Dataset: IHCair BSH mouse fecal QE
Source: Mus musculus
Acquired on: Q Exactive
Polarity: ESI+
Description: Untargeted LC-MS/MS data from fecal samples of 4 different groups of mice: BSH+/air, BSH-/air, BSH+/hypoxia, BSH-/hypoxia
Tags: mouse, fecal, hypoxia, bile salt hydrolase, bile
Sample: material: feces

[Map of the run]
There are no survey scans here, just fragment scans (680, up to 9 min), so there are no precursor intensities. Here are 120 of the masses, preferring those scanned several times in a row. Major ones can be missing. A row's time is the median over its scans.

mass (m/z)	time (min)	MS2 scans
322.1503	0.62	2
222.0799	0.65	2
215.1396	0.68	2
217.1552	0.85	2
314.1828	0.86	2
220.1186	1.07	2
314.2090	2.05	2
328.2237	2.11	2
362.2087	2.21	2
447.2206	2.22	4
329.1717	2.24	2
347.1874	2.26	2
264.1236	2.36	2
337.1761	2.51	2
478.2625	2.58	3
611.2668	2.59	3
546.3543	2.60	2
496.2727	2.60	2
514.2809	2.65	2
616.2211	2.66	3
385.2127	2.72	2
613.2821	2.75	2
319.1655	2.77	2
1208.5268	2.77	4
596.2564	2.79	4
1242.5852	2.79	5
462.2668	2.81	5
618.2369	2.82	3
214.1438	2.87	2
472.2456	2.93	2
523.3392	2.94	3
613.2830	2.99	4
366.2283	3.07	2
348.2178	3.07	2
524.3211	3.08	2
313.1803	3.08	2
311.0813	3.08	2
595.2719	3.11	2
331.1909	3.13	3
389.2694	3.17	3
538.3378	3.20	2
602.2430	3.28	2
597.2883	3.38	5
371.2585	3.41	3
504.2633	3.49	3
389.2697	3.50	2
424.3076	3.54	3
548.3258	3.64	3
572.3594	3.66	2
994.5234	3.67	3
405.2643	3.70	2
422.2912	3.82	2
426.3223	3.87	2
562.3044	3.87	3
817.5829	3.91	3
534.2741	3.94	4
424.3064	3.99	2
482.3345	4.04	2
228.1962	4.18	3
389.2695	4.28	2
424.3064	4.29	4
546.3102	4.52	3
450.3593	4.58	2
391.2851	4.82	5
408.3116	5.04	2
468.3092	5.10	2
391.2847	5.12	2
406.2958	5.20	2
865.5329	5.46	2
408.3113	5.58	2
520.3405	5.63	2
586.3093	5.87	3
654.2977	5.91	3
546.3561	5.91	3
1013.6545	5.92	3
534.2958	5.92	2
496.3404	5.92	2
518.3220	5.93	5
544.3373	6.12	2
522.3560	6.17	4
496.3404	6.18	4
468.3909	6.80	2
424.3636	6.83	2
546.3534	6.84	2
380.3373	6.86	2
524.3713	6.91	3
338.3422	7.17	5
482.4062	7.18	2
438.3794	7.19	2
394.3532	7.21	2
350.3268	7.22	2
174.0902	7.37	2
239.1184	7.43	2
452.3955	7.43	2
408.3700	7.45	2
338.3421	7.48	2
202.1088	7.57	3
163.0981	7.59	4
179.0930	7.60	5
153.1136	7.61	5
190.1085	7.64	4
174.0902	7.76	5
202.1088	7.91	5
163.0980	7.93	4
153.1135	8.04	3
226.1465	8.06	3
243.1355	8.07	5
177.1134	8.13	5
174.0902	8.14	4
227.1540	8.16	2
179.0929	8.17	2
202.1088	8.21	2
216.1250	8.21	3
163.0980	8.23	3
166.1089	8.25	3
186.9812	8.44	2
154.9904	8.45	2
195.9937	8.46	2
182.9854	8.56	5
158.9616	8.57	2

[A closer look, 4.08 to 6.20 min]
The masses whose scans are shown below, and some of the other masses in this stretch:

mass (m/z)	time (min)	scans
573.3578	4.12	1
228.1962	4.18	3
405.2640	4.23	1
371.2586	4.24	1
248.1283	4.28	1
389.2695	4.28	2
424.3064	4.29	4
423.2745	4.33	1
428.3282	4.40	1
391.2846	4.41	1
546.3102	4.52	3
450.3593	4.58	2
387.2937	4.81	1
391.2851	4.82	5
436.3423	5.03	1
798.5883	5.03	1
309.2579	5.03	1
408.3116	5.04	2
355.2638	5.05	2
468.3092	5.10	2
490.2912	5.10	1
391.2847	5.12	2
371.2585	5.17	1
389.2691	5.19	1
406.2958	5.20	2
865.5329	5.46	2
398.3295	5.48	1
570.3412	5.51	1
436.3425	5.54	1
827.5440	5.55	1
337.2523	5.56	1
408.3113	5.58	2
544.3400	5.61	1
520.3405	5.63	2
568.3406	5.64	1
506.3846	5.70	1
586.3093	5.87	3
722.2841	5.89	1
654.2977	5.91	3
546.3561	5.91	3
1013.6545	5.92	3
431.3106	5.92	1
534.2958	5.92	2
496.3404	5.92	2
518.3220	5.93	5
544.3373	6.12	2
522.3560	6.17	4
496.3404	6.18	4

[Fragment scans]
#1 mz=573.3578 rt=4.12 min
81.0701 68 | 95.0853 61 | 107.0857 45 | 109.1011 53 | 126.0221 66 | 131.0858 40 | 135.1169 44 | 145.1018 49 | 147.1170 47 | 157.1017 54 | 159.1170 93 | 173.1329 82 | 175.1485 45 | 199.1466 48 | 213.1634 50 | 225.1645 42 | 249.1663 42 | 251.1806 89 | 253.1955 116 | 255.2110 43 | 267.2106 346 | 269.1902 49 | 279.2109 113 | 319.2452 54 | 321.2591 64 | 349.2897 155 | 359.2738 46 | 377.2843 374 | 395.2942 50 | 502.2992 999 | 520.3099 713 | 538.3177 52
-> Likely formula C29H49NO7S ([M+NH4]+, ion C29H53N2O7S+). Class: Steroids and steroid derivatives.
Assigned peaks: 81.0701: C6H9+ | 95.0853: C7H11+ | 107.0857: C8H11+ | 109.1011: C8H13+ | 126.0221: C2H8NO3S+ | 131.0858: C10H11+ | 135.1169: C10H15+ | 145.1018: C11H13+ | 147.1170: C11H15+ | 157.1017: C12H13+ | 159.1170: C12H15+ | 173.1329: C13H17+ | 175.1485: C13H19+ | 213.1634: C16H21+ | 225.1645: C17H21+ | 251.1806: C19H23+ | 253.1955: C19H25+ | 255.2110: C19H27+ | 267.2106: C20H27+ | 269.1902: C19H25O+ | 319.2452: C21H35S+ | 502.2992: C29H44NO4S+ | 520.3099: C29H46NO5S+ (2 H2O + NH3 lost)

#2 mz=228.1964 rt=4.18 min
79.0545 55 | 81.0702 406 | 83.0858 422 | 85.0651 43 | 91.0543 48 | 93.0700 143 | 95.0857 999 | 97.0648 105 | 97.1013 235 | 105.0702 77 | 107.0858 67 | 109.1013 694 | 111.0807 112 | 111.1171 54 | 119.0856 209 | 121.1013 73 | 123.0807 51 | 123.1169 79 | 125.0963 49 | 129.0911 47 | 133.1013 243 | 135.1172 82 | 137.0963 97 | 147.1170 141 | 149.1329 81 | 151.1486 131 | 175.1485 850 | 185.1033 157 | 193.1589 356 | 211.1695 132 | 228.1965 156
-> The ion is C13H26NO2+.
Assigned peaks: 79.0545: C6H7+ | 81.0702: C6H9+ (C7H17NO2 lost) | 83.0858: C6H11+ (C7H15NO2 lost) | 85.0651: C5H9O+ (C8H17NO lost) | 91.0543: C7H7+ | 93.0700: C7H9+ | 95.0857: C7H11+ (C6H15NO2 lost) | 97.0648: C6H9O+ (C7H17NO lost) | 97.1013: C7H13+ (C6H13NO2 lost) | 105.0702: C8H9+ | 107.0858: C8H11+ | 109.1013: C8H13+ (C5H13NO2 lost) | 111.0807: C7H11O+ (C6H15NO lost) | 111.1171: C8H15+ (C5H11NO2 lost) | 119.0856: C9H11+ | 121.1013: C9H13+ | 123.0807: C8H11O+ | 123.1169: C9H15+ (C4H11NO2 lost) | 125.0963: C8H13O+ (C5H13NO lost) | 129.0911: C7H13O2+ (C6H13N lost) | 133.1013: C10H13+ | 135.1172: C10H15+ | 147.1170: C11H15+ | 149.1329: C11H17+ | 151.1486: C11H19+ (C2H7NO2 lost) | 175.1485: C13H19+ (2 H2O + NH3 lost) | 193.1589: C13H21O+ (H2O + NH3 lost) | 211.1695: C13H23O2+ (NH3 lost) | 228.1965: precursor

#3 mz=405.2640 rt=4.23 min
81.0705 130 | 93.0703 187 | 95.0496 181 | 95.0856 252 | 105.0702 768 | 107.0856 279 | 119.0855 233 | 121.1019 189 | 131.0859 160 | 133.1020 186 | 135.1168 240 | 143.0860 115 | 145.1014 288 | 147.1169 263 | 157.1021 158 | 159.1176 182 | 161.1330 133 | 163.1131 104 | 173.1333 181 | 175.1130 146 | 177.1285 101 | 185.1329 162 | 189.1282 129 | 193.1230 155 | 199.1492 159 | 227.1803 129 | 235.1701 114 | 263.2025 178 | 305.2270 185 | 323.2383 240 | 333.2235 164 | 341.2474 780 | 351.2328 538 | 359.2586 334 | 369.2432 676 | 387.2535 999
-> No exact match. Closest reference: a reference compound, CC(CCC(=O)O)C1CCC2C3C(=O)C(O)C4CC(O)CCC4(C)C3CCC12C ([M+H]+ 407.2792), shifted by -2.0157 (-H2). So [M+H]+ of C24H36O5. Treat the relationship as a lead only.
Assigned peaks: 81.0705: C6H9+ | 93.0703: C7H9+ | 95.0856: C7H11+ | 105.0702: C8H9+ | 107.0856: C8H11+ | 119.0855: C9H11+ | 121.1019: C9H13+ | 131.0859: C10H11+ | 133.1020: C10H13+ | 135.1168: C10H15+ | 143.0860: C11H11+ | 145.1014: C11H13+ | 147.1169: C11H15+ | 157.1021: C12H13+ | 159.1176: C12H15+ | 161.1330: C12H17+ | 173.1333: C13H17+ | 175.1130: C12H15O+ | 177.1285: C12H17O+ | 185.1329: C14H17+ | 193.1230: C12H17O2+ | 199.1492: C15H19+ | 305.2270: C23H29+ | 323.2383: C23H31O+ | 341.2474: C23H33O2+ (CH2O2 + H2O lost) | 351.2328: C24H31O2+ (3 H2O lost) | 369.2432: C24H33O3+ (2 H2O lost) | 387.2535: C24H35O4+ (H2O lost)

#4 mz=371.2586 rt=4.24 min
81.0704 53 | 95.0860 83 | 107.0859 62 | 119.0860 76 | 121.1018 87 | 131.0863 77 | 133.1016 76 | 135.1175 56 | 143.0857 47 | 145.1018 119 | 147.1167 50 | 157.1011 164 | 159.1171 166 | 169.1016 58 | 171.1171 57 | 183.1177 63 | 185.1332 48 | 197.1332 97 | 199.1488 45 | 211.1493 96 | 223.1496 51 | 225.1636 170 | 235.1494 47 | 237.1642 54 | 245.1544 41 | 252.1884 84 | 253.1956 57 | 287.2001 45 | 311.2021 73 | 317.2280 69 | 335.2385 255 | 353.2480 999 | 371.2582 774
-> The ion is C24H35O3+. Class: Steroids and steroid derivatives. Possibly formed in the source.
Assigned peaks: 81.0704: C6H9+ | 95.0860: C7H11+ | 107.0859: C8H11+ | 119.0860: C9H11+ | 121.1018: C9H13+ | 131.0863: C10H11+ | 133.1016: C10H13+ | 135.1175: C10H15+ | 143.0857: C11H11+ | 145.1018: C11H13+ | 147.1167: C11H15+ | 157.1011: C12H13+ | 159.1171: C12H15+ | 169.1016: C13H13+ | 171.1171: C13H15+ | 183.1177: C14H15+ (C10H20O3 lost) | 185.1332: C14H17+ (C10H18O3 lost) | 197.1332: C15H17+ (C9H18O3 lost) | 199.1488: C15H19+ (C9H16O3 lost) | 211.1493: C16H19+ (C8H16O3 lost) | 225.1636: C17H21+ (C7H14O3 lost) | 237.1642: C18H21+ (C6H14O3 lost) | 245.1544: C16H21O2+ (C8H14O lost) | 253.1956: C19H25+ (C5H10O3 lost) | 287.2001: C19H27O2+ (C5H8O lost) | 311.2021: C21H27O2+ (C3H8O lost) | 317.2280: C24H29+ (3 H2O lost) | 335.2385: C24H31O+ (2 H2O lost) | 353.2480: C24H33O2+ (H2O lost) | 371.2582: precursor

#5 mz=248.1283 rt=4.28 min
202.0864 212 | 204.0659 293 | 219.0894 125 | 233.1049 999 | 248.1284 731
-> Likely formula C14H17NO3 ([M+H]+, ion C14H18NO3+).
Assigned peaks: 202.0864: C12H12NO2+ (C2H6O lost) | 204.0659: C11H10NO3+ (C3H8 lost) | 219.0894: C12H13NO3+• | 233.1049: C13H15NO3+• | 248.1284: precursor

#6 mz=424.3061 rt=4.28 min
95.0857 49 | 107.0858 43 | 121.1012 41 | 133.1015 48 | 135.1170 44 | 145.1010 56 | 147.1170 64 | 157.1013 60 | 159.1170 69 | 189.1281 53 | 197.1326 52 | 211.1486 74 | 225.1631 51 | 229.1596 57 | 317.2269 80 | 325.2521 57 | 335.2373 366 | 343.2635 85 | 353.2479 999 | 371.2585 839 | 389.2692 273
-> [M+NH4]+ of C24H38O5; probably CC(CCC(=O)O)C1CCC2C3C(=O)C(O)C4CC(O)CCC4(C)C3CCC12C or a near isomer. Class: Steroids and steroid derivatives.
Assigned peaks: 95.0857: C7H11+ | 107.0858: C8H11+ | 121.1012: C9H13+ | 133.1015: C10H13+ | 135.1170: C10H15+ | 145.1010: C11H13+ | 147.1170: C11H15+ | 157.1013: C12H13+ | 159.1170: C12H15+ | 189.1281: C13H17O+ | 197.1326: C15H17+ | 211.1486: C16H19+ | 229.1596: C16H21O+ | 325.2521: C23H33O+ | 335.2373: C24H31O+ | 343.2635: C23H35O2+ | 353.2479: C24H33O2+ | 371.2585: C24H35O3+ (2 H2O + NH3 lost) | 389.2692: C24H37O4+ (H2O + NH3 lost)
Chance of each structure for C24H38O5 [M+NH4]+: 0.14 CC(CCC(=O)O)C1CCC2C3C(=O)C(O)C4CC(O)CCC4(C)C3CCC12C | 0.86 not listed

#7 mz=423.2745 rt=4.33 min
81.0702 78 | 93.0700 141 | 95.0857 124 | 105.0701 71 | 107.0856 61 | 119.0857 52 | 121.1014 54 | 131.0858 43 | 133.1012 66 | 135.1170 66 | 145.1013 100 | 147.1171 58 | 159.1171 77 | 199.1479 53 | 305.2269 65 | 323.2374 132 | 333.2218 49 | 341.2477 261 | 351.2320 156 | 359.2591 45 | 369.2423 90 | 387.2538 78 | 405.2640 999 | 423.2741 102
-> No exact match. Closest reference: 12-Ketolithocholic acid, CC(CCC(=O)O)C1CCC2C3CCC4CC(O)CCC4(C)C3CC(=O)C12C ([M+H]+ 391.2843), shifted by +31.9898 (+O2). That gives C24H38O6 ([M+H]+). The scaffold is a hypothesis.
Assigned peaks: 81.0702: C6H9+ | 93.0700: C7H9+ | 95.0857: C7H11+ | 105.0701: C8H9+ | 107.0856: C8H11+ | 119.0857: C9H11+ | 121.1014: C9H13+ | 131.0858: C10H11+ | 133.1012: C10H13+ | 135.1170: C10H15+ | 145.1013: C11H13+ | 147.1171: C11H15+ | 159.1171: C12H15+ | 199.1479: C15H19+ | 341.2477: C23H33O2+ | 351.2320: C24H31O2+ | 359.2591: C23H35O3+ (CH2O2 + H2O lost) | 369.2423: C24H33O3+ (3 H2O lost) | 387.2538: C24H35O4+ (2 H2O lost) | 405.2640: C24H37O5+ (H2O lost) | 423.2741: precursor

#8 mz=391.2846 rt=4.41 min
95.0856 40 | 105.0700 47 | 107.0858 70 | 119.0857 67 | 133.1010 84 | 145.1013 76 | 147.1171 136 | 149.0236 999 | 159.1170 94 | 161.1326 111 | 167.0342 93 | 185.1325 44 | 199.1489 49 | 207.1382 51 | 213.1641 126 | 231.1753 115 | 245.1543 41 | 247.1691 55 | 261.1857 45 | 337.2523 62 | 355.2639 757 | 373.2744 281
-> The ion is C24H39O4+.
Assigned peaks: 95.0856: C7H11+ | 105.0700: C8H9+ | 107.0858: C8H11+ | 119.0857: C9H11+ | 133.1010: C10H13+ | 145.1013: C11H13+ | 147.1171: C11H15+ | 149.0236: C8H5O3+ | 159.1170: C12H15+ | 161.1326: C12H17+ | 167.0342: C8H7O4+ | 185.1325: C14H17+ | 199.1489: C15H19+ (C9H20O4 lost) | 207.1382: C13H19O2+ (C11H20O2 lost) | 213.1641: C16H21+ (C8H18O4 lost) | 231.1753: C16H23O+ (C8H16O3 lost) | 245.1543: C16H21O2+ (C8H18O2 lost) | 247.1691: C16H23O2+ (C8H16O2 lost) | 261.1857: C17H25O2+ (C7H14O2 lost) | 337.2523: C24H33O+ (3 H2O lost) | 355.2639: C24H35O2+ (2 H2O lost) | 373.2744: C24H37O3+ (H2O lost)

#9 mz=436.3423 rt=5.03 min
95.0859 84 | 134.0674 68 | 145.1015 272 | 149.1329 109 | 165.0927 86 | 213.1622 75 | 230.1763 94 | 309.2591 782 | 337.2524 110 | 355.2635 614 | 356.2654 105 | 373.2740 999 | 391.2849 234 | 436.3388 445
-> Likely formula C26H42O4 ([M+NH4]+, ion C26H46NO4+).
Assigned peaks: 95.0859: C7H11+ | 145.1015: C11H13+ | 149.1329: C11H17+ | 230.1763: C12H24NO3+ | 309.2591: C23H33+ | 337.2524: C24H33O+ | 355.2635: C24H35O2+ | 373.2740: C24H37O3+ | 391.2849: C24H39O4+ (C2H7N lost) | 436.3388: precursor
Chance of each structure for C26H42O4 [M+NH4]+: 0.13 CCOC(=O)CCC(C)C1CCC2C3CCC4CC(O)CCC4(C)C3CC(=O)C12C (in silico) | 0.06 COC(=O)CCC(C)C1CCC2C3CCC4CC(OC)CCC4(C)C3CC(=O)C12C | 0.81 not listed

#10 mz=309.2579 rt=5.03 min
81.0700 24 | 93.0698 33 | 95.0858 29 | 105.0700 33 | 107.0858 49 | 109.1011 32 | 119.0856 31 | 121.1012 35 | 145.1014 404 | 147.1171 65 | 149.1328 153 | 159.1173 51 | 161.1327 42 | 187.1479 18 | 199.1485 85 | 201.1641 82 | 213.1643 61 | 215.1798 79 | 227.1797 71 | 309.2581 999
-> The ion is C23H33+. Possibly formed in the source.
Assigned peaks: 81.0700: C6H9+ | 93.0698: C7H9+ | 95.0858: C7H11+ | 105.0700: C8H9+ | 107.0858: C8H11+ | 109.1011: C8H13+ | 119.0856: C9H11+ (C14H22 lost) | 121.1012: C9H13+ (C14H20 lost) | 145.1014: C11H13+ (C12H20 lost) | 147.1171: C11H15+ (C12H18 lost) | 149.1328: C11H17+ (C12H16 lost) | 159.1173: C12H15+ (C11H18 lost) | 161.1327: C12H17+ (C11H16 lost) | 187.1479: C14H19+ (C9H14 lost) | 199.1485: C15H19+ (C8H14 lost) | 201.1641: C15H21+ (C8H12 lost) | 213.1643: C16H21+ (C7H12 lost) | 215.1798: C16H23+ (C7H10 lost) | 227.1797: C17H23+ (C6H10 lost) | 309.2581: precursor

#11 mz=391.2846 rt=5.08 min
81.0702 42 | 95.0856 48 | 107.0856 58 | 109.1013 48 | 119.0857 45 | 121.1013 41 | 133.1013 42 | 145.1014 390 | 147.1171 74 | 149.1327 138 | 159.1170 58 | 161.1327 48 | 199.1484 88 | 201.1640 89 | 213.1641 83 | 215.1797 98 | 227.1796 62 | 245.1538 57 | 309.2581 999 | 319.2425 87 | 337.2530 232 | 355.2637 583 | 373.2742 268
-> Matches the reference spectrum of 12-Ketolithocholic acid. Formula C24H38O4, ion [M+H]+, structure CC(CCC(=O)O)C1CCC2C3CCC4CC(O)CCC4(C)C3CC(=O)C12C.
Assigned peaks: 81.0702: C6H9+ | 95.0856: C7H11+ | 107.0856: C8H11+ | 109.1013: C8H13+ | 119.0857: C9H11+ | 121.1013: C9H13+ | 133.1013: C10H13+ | 145.1014: C11H13+ | 147.1171: C11H15+ | 149.1327: C11H17+ | 159.1170: C12H15+ | 161.1327: C12H17+ | 199.1484: C15H19+ (C9H20O4 lost) | 201.1640: C15H21+ (C9H18O4 lost) | 213.1641: C16H21+ (C8H18O4 lost) | 215.1797: C16H23+ (C8H16O4 lost) | 227.1796: C17H23+ (C7H16O4 lost) | 245.1538: C16H21O2+ (C8H18O2 lost) | 309.2581: C23H33+ | 319.2425: C24H31+ | 337.2530: C24H33O+ (3 H2O lost) | 355.2637: C24H35O2+ (2 H2O lost) | 373.2742: C24H37O3+ (H2O lost)

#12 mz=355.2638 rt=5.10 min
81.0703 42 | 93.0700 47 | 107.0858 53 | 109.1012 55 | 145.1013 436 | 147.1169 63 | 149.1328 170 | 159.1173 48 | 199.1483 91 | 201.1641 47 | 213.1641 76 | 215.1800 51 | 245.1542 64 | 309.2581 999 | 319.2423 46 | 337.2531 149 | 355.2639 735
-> Appears at about the same time as scan 11, and the two masses fit one molecule, C24H38O4, as [M+H]+ there and [M+H-2H2O]+ here. The ion is then C24H35O2+.
Assigned peaks: 81.0703: C6H9+ | 93.0700: C7H9+ | 107.0858: C8H11+ | 109.1012: C8H13+ | 145.1013: C11H13+ | 147.1169: C11H15+ | 149.1328: C11H17+ | 159.1173: C12H15+ (C12H20O2 lost) | 199.1483: C15H19+ (C9H16O2 lost) | 201.1641: C15H21+ (C9H14O2 lost) | 213.1641: C16H21+ (C8H14O2 lost) | 215.1800: C16H23+ (C8H12O2 lost) | 245.1542: C16H21O2+ (C8H14 lost) | 309.2581: C23H33+ (CH2O2 lost) | 319.2423: C24H31+ (2 H2O lost) | 337.2531: C24H33O+ (H2O lost) | 355.2639: precursor

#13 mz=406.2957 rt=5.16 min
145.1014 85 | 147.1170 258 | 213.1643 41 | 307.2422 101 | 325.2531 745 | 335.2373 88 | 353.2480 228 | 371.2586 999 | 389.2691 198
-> The ion is C24H40NO4+.
Assigned peaks: 145.1014: C11H13+ | 147.1170: C11H15+ | 213.1643: C16H21+ (C8H19NO4 lost) | 307.2422: C23H31+ | 325.2531: C23H33O+ | 335.2373: C24H31O+ | 353.2480: C24H33O2+ (2 H2O + NH3 lost) | 371.2586: C24H35O3+ (H2O + NH3 lost) | 389.2691: C24H37O4+ (NH3 lost)

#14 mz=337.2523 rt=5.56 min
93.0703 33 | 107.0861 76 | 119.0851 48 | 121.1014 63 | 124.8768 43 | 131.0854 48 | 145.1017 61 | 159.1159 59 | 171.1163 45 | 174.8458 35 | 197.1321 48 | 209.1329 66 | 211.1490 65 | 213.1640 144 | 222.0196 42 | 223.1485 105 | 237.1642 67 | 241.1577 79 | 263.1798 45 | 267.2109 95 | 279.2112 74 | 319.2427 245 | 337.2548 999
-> Ion formula probably C24H33O+.
Assigned peaks: 93.0703: C7H9+ | 107.0861: C8H11+ | 119.0851: C9H11+ | 121.1014: C9H13+ | 131.0854: C10H11+ | 145.1017: C11H13+ (C13H20O lost) | 171.1163: C13H15+ (C11H18O lost) | 197.1321: C15H17+ (C9H16O lost) | 209.1329: C16H17+ (C8H16O lost) | 211.1490: C16H19+ (C8H14O lost) | 213.1640: C16H21+ (C8H12O lost) | 223.1485: C17H19+ (C7H14O lost) | 237.1642: C18H21+ (C6H12O lost) | 263.1798: C20H23+ (C4H10O lost) | 267.2109: C20H27+ (C4H6O lost) | 279.2112: C21H27+ (C3H6O lost) | 319.2427: C24H31+ (H2O lost) | 337.2548: precursor

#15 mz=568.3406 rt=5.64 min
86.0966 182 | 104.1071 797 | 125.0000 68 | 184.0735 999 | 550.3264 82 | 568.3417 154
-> lysophosphatidylcholine; LPC 22:6; C30H50NO7P; [M+H]+.
Assigned peaks: 86.0966: C5H12N+ | 104.1071: C5H14NO+ | 125.0000: C2H6O4P+ | 184.0735: C5H15NO4P+ | 568.3417: precursor

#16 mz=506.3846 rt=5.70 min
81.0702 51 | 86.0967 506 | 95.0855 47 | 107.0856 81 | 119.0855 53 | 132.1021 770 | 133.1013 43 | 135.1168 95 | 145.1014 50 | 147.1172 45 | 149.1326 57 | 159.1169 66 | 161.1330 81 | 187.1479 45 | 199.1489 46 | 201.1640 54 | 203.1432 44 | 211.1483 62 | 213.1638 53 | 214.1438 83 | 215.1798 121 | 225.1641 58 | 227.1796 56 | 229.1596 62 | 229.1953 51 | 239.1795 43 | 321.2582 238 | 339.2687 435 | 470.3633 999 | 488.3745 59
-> Likely formula C30H51NO5 ([M+H]+, ion C30H52NO5+).
Assigned peaks: 81.0702: C6H9+ | 86.0967: C5H12N+ | 95.0855: C7H11+ | 107.0856: C8H11+ | 119.0855: C9H11+ | 132.1021: C6H14NO2+ | 133.1013: C10H13+ | 135.1168: C10H15+ | 145.1014: C11H13+ | 147.1172: C11H15+ | 149.1326: C11H17+ | 159.1169: C12H15+ | 161.1330: C12H17+ | 187.1479: C14H19+ | 199.1489: C15H19+ | 201.1640: C15H21+ | 203.1432: C14H19O+ | 211.1483: C16H19+ | 213.1638: C16H21+ | 214.1438: C11H20NO3+ | 215.1798: C16H23+ | 225.1641: C17H21+ | 227.1796: C17H23+ | 229.1596: C16H21O+ | 229.1953: C17H25+ | 239.1795: C18H23+ | 470.3633: C30H48NO3+ (2 H2O lost) | 488.3745: C30H50NO4+ (H2O lost)
Chance of each structure for C30H51NO5 [M+H]+: 0.49 leucinodeoxycholic acid, CC(C)CC(NC(=O)CCC(C)C1CCC2C3CCC4CC(O)CCC4(C)C3CC(O)C12C)C(=O)O | 0.11 Ile-DCA, CCC(C)C(NC(=O)CCC(C)C1CCC2C3CCC4CC(O)CCC4(C)C3CC(O)C12C)C(=O)O | 0.03 Leucine conjugated chenodeoxycholic acid, CC(C)CC(NC(=O)CCC(C)C1CCC2C3C(O)CC4CC(O)CCC4(C)C3CCC12C)C(=O)O | 0.37 not listed

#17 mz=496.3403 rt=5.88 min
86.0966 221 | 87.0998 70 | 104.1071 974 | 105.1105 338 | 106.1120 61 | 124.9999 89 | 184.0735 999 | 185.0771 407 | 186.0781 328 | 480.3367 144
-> [M+H]+ of LPC 16:0, C24H50NO7P (rule-based lipid annotation).
Assigned peaks: 86.0966: C5H12N+ | 104.1071: C5H14NO+ | 124.9999: C2H6O4P+ | 184.0735: C5H15NO4P+

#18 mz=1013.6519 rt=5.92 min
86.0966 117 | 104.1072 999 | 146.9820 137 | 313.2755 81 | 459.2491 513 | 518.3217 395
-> Elutes with scan 17, and together they fit one molecule, C24H50NO7P, as [M+H]+ there and [2M+Na]+ here. The ion is then C48H100N2NaO14P2+.
Assigned peaks: 86.0966: C5H12N+ | 104.1072: C5H14NO+ | 146.9820: C2H5NaO4P+ | 518.3217: C24H50NNaO7P+

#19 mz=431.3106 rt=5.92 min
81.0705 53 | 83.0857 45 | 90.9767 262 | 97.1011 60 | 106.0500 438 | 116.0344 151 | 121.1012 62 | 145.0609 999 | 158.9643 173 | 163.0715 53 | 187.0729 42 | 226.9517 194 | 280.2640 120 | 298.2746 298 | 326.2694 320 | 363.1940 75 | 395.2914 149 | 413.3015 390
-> Likely formula C22H42N2O6 ([M+H]+, ion C22H43N2O6+).
Assigned peaks: 81.0705: C6H9+ | 83.0857: C6H11+ | 97.1011: C7H13+ | 106.0500: C3H8NO3+ | 116.0344: C4H6NO3+ | 121.1012: C9H13+ | 145.0609: C5H9N2O3+ | 163.0715: C5H11N2O4+ | 280.2640: C18H34NO+ (C4H9NO5 lost) | 298.2746: C18H36NO2+ (C4H7NO4 lost) | 326.2694: C19H36NO3+ (C3H7NO3 lost) | 395.2914: C22H39N2O4+ (2 H2O lost) | 413.3015: C22H41N2O5+ (H2O lost)

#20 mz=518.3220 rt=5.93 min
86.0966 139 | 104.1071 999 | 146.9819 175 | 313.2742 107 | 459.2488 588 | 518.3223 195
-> Appears at about the same time as scan 17, and together they fit one molecule, C24H50NO7P, as [M+H]+ there and [M+Na]+ here. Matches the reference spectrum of LPC 16:0: C24H50NO7P, ion [M+Na]+.
Assigned peaks: 86.0966: C5H12N+ | 104.1071: C5H14NO+ | 146.9819: C2H5NaO4P+ | 313.2742: C19H37O3+ | 459.2488: C21H41NaO7P+ (C3H9N lost) | 518.3223: precursor

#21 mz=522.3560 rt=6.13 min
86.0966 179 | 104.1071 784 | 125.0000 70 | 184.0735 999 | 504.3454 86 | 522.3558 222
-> LPC 18:1, C26H52NO7P, [M+H]+; lysophosphatidylcholine by its class-specific fragments. Double-bond position and branching are not determined.
Assigned peaks: 86.0966: C5H12N+ | 104.1071: C5H14NO+ | 125.0000: C2H6O4P+ | 184.0735: C5H15NO4P+ | 504.3454: C26H51NO6P+ (H2O lost) | 522.3558: precursor

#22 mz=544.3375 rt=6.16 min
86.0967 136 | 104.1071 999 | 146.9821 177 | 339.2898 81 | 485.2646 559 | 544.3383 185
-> Appears at about the same time as scan 21, and the two masses fit one molecule, C26H52NO7P, as [M+H]+ there and [M+Na]+ here. LPC 18:1, C26H52NO7P, [M+Na]+ (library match).
Assigned peaks: 86.0967: C5H12N+ | 104.1071: C5H14NO+ | 146.9821: C2H5NaO4P+ | 339.2898: C21H39O3+ | 485.2646: C23H43NaO7P+ (C3H9N lost) | 544.3383: precursor

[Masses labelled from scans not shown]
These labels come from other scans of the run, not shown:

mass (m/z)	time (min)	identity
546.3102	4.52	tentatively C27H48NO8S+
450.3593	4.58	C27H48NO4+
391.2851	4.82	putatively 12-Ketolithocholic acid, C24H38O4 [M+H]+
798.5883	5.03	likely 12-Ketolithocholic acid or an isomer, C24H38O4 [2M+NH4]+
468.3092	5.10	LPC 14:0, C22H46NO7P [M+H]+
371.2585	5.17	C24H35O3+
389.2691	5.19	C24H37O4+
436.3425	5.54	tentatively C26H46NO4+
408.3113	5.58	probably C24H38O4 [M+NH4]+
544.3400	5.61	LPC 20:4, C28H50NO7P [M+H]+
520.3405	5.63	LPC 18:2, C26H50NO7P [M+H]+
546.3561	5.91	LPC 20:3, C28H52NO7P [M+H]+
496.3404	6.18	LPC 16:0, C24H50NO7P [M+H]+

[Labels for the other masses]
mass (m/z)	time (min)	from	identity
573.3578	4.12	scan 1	probably C29H49NO7S [M+NH4]+
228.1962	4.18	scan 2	C13H26NO2+
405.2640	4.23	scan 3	probably C24H36O5 [M+H]+
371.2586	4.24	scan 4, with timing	probably [M+H-2H2O]+ of the molecule that gives 424.3064 (C24H38O5)
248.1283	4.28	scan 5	probably C14H17NO3 [M+H]+
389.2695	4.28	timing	probably [M+H-H2O]+ of the molecule that gives 424.3064 (C24H38O5)
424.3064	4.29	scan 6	likely CC(CCC(=O)O)C1CCC2C3C(=O)C(O)C4CC(O)CCC4(C)C3CCC12C or an isomer, C24H38O5 [M+NH4]+
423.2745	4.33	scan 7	probably C24H38O6 [M+H]+
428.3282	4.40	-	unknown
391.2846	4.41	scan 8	C24H39O4+
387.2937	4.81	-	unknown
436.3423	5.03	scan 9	probably C26H42O4 [M+NH4]+
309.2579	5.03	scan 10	probably C23H33+
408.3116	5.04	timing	probably [M+NH4]+ of the molecule that gives 391.2847 (putatively 12-Ketolithocholic acid)
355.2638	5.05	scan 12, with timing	probably [M+H-2H2O]+ of the molecule that gives 391.2847 (putatively 12-Ketolithocholic acid)
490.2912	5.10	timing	probably [M+Na]+ of the molecule that gives 468.3092 (LPC 14:0)
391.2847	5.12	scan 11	putatively 12-Ketolithocholic acid, C24H38O4 [M+H]+
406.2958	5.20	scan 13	C24H40NO4+
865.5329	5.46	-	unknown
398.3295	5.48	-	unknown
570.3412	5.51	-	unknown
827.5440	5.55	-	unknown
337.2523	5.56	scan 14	tentatively C24H33O+
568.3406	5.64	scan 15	LPC 22:6, C30H50NO7P [M+H]+
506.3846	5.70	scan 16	probably C30H51NO5 [M+H]+
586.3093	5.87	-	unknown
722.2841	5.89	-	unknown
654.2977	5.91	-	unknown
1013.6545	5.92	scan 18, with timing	probably [2M+Na]+ of the molecule that gives 496.3404 (LPC 16:0)
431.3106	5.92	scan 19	probably C22H42N2O6 [M+H]+
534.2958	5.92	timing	probably [M+K]+ of the molecule that gives 496.3404 (LPC 16:0)
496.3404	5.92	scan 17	LPC 16:0, C24H50NO7P [M+H]+
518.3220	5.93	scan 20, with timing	probably [M+Na]+ of the molecule that gives 496.3404 (LPC 16:0)
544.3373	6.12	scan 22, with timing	probably [M+Na]+ of the molecule that gives 522.3560 (LPC 18:1)
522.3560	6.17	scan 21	LPC 18:1, C26H52NO7P [M+H]+

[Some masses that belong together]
- At 4.29 min, 3 masses probably come from one molecule, likely CC(CCC(=O)O)C1CCC2C3C(=O)C(O)C4CC(O)CCC4(C)C3CCC12C or an isomer (C24H38O5): 424.3064 [M+NH4]+, 389.2695 [M+H-H2O]+ and 371.2586 [M+H-2H2O]+.
- At 5.10 min, 2 masses probably come from one molecule, LPC 14:0 (C22H46NO7P): 468.3092 [M+H]+ and 490.2912 [M+Na]+.
- At 5.12 min, 3 masses probably come from one molecule, putatively 12-Ketolithocholic acid (C24H38O4): 391.2847 [M+H]+, 408.3116 [M+NH4]+ and 355.2638 [M+H-2H2O]+.
- At 5.92 min, 4 masses probably come from one molecule, LPC 16:0 (C24H50NO7P): 496.3404 [M+H]+, 518.3220 [M+Na]+, 534.2958 [M+K]+ and 1013.6545 [2M+Na]+.
- At 6.17 min, 2 masses probably come from one molecule, LPC 18:1 (C26H52NO7P): 522.3560 [M+H]+ and 544.3373 [M+Na]+.